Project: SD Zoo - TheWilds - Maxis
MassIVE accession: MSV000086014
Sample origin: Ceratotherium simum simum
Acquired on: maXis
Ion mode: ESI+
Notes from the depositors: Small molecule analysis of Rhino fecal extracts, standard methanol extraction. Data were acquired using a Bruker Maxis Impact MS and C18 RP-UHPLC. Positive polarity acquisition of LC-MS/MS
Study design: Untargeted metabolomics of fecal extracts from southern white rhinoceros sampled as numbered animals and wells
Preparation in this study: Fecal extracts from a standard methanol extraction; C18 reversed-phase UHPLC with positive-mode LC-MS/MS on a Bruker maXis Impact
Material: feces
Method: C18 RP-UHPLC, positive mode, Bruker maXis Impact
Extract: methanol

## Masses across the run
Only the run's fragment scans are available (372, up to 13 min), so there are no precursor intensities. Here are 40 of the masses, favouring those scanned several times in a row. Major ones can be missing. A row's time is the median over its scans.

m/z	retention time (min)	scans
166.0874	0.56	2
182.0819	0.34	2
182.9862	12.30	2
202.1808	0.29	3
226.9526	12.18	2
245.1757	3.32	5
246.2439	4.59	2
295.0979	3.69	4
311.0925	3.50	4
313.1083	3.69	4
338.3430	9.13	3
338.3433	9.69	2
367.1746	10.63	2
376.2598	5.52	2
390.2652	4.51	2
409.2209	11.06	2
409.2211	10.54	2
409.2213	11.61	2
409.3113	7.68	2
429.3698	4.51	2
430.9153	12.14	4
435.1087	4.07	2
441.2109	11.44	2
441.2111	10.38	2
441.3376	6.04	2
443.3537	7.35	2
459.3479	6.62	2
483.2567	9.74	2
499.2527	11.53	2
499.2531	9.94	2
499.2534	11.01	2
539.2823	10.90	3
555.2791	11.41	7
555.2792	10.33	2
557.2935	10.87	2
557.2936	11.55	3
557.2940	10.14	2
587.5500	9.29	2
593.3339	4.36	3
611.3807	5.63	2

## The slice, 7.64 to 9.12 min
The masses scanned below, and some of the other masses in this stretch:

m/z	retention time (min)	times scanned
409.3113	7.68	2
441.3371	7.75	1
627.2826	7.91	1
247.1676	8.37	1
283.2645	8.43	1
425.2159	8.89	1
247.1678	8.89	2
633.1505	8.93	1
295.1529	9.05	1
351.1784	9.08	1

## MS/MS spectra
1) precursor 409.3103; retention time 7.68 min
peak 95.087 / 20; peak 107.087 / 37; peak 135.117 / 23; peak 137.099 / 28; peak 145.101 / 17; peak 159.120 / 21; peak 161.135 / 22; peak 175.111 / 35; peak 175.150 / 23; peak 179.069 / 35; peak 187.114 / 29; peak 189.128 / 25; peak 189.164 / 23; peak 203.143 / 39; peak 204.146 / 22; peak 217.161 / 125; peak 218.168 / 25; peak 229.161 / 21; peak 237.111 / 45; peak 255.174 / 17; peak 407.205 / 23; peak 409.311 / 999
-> Ion C28H41O2+, likely [M+H]+ of C28H40O2; structure open. This scan alone may not settle the call.
Assigned peaks:
  m/z 95.087 C7H11+
  m/z 107.087 C8H11+
  m/z 135.117 C10H15+
  m/z 145.101 C11H13+
  m/z 161.135 C12H17+
  m/z 175.111 C12H15O+
  m/z 175.150 C13H19+
  m/z 187.114 C13H15O+
  m/z 189.128 C13H17O+
  m/z 189.164 C14H21+
  m/z 203.143 C14H19O+
  m/z 217.161 C15H21O+ (C13H20O lost)
  m/z 229.161 C16H21O+ (C12H20O lost)
  m/z 255.174 C18H23O+ (C10H18O lost)
  m/z 409.311 C28H41O2+ precursor
Structure candidates for C28H40O2 [M+H]+, most likely first:
  CC1CC(=O)CC2(C)C1CCC1(C)C2CC=C2C3=C(CCC(C)(C)C3=O)CCC21C: 22%
  CC1(C)CC(=O)C2=C(C1)C1=CCC3C(C)(CCC4C(C)(C)C(=O)CCC43C)C1CC2: 11%
  something else: 67%

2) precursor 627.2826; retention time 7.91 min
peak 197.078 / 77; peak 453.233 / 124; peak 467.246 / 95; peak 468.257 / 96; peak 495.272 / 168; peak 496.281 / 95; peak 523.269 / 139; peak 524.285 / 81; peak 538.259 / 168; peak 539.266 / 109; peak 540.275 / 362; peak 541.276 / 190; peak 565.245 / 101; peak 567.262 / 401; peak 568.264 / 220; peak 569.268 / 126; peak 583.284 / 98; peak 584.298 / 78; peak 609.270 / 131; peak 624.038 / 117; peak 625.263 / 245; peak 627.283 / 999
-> Tentative composition C35H39N4O7+. This scan alone may not settle the call.
Assigned peaks:
  m/z 197.078 C5H13N2O6+
  m/z 524.285 C34H38NO4+ (CHN3O3 lost)
  m/z 539.266 C32H35N4O4+ (C3H4O3 lost)
  m/z 541.276 C33H37N2O5+ (C2H2N2O2 lost)
  m/z 565.245 C33H33N4O5+ (C2H6O2 lost)
  m/z 567.262 C33H35N4O5+ (C2H4O2 lost)
  m/z 609.270 C35H37N4O6+ (H2O lost)
  m/z 627.283 C35H39N4O7+ precursor
Structure candidates for C35H38N4O7 [M+H]+, most likely first:
  CCC1c2cc3[nH]c4c(c3C)C(=O)C(O)(C(=O)OC)c4c3nc(cc4[nH]c(cc(n2)C1C)c(C(C)=O)c4C)C(C)C3CCC(=O)O: 25%
  something else: 75%

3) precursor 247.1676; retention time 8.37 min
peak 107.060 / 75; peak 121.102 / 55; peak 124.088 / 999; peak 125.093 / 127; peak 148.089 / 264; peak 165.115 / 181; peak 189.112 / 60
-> Tentative composition C12H19N6+.
Assigned peaks:
  m/z 107.060 C6H7N2+ (C6H12N4 lost)
  m/z 124.088 C6H10N3+ (C6H9N3 lost)
  m/z 148.089 C8H10N3+ (C4H9N3 lost)
  m/z 165.115 C8H13N4+ (C4H6N2 lost)

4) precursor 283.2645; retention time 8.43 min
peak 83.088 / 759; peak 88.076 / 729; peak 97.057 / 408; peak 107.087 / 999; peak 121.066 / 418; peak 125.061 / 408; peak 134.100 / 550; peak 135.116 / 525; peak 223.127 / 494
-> Ion C18H35O2+, likely [M+H]+ of C18H34O2; structure open. Much of the strong signal is not assigned to this ion.

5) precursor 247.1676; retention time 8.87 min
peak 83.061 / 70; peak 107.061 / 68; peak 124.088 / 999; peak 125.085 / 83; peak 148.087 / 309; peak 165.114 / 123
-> Tentative composition C12H19N6+.
Assigned peaks:
  m/z 83.061 C4H7N2+ (C8H12N4 lost)
  m/z 107.061 C6H7N2+ (C6H12N4 lost)
  m/z 124.088 C6H10N3+ (C6H9N3 lost)
  m/z 148.087 C8H10N3+ (C4H9N3 lost)
  m/z 165.114 C8H13N4+ (C4H6N2 lost)

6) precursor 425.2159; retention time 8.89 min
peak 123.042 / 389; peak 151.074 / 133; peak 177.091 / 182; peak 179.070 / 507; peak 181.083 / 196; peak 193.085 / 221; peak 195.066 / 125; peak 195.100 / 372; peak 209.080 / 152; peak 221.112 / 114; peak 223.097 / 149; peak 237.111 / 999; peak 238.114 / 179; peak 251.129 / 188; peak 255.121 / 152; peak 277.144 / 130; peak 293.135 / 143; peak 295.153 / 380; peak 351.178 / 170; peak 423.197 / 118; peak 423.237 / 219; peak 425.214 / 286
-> Ion C20H34NaO8+, likely [M+Na]+ of C20H34O8; structure open.
Assigned peaks:
  m/z 151.074 C7H12NaO2+
  m/z 181.083 C8H14NaO3+
  m/z 193.085 C9H14NaO3+
  m/z 195.066 C10H11O4+
  m/z 195.100 C9H16NaO3+
  m/z 251.129 C14H19O4+
  m/z 255.121 C11H20NaO5+ (C9H14O3 lost)
  m/z 277.144 C14H22NaO4+ (C6H12O4 lost)
  m/z 295.153 C14H24NaO5+ (C6H10O3 lost)
  m/z 351.178 C17H28NaO6+ (C3H6O2 lost)
  m/z 425.214 C20H34NaO8+ precursor

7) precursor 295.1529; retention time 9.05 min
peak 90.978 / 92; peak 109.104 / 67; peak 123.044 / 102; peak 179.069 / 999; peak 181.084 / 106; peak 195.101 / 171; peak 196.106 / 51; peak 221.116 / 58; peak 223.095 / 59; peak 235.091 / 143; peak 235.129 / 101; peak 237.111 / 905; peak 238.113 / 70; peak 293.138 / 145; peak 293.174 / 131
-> Tentative composition C14H24NaO5+.
Assigned peaks:
  m/z 179.069 C8H12NaO3+ (C6H12O2 lost)
  m/z 181.084 C8H14NaO3+ (C6H10O2 lost)
  m/z 195.101 C9H16NaO3+ (C5H8O2 lost)
  m/z 221.116 C11H18NaO3+ (C3H6O2 lost)
  m/z 223.095 C10H16NaO4+ (C4H8O lost)
Structure candidates for C14H24O5 [M+Na]+, most likely first:
  1,2-bis[(4S)-2,2-dimethyl-1,3-dioxolan-4-yl]but-3-en-2-ol, C=CC(O)(CC1COC(C)(C)O1)C1COC(C)(C)O1: 16%
  something else: 84%

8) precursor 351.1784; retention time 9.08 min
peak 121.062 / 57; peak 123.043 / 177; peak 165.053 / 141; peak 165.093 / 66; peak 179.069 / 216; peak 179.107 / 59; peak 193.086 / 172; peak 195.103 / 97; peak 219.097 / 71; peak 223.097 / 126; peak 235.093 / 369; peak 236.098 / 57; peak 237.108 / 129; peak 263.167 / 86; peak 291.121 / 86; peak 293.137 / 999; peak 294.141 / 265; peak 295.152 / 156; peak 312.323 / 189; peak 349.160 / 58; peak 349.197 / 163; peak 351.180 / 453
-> Ion C17H28NaO6+, likely [M+Na]+ of C17H28O6; structure open.
Assigned peaks:
  m/z 121.062 C6H10NaO+
  m/z 165.053 C7H10NaO3+ (C10H18O3 lost)
  m/z 165.093 C10H13O2+ (C7H15NaO4 lost)
  m/z 179.069 C8H12NaO3+ (C9H16O3 lost)
  m/z 195.103 C11H15O3+ (C6H13NaO3 lost)
  m/z 235.093 C11H16NaO4+ (C6H12O2 lost)
  m/z 263.167 C16H23O3+
  m/z 291.121 C14H20NaO5+ (C3H8O lost)
  m/z 293.137 C14H22NaO5+ (C3H6O lost)
  m/z 295.152 C14H24NaO5+ (C3H4O lost)
  m/z 351.180 C17H28NaO6+ precursor

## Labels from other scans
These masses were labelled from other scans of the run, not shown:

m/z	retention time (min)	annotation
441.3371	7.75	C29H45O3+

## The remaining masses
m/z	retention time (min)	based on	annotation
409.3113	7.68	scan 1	probably C28H40O2 [M+H]+
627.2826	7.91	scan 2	tentatively C35H39N4O7+
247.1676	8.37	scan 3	tentatively C12H19N6+
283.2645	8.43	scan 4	probably C18H34O2 [M+H]+ (the spectrum may be mixed)
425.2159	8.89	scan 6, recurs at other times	probably C20H34O8 [M+Na]+ (perhaps background, or a peak's tail)
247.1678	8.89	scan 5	tentatively C12H19N6+
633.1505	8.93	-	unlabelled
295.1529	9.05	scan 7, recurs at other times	tentatively C14H24NaO5+ (perhaps background, or a peak's tail)
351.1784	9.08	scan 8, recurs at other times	probably C17H28O6 [M+Na]+ (perhaps background, or a peak's tail)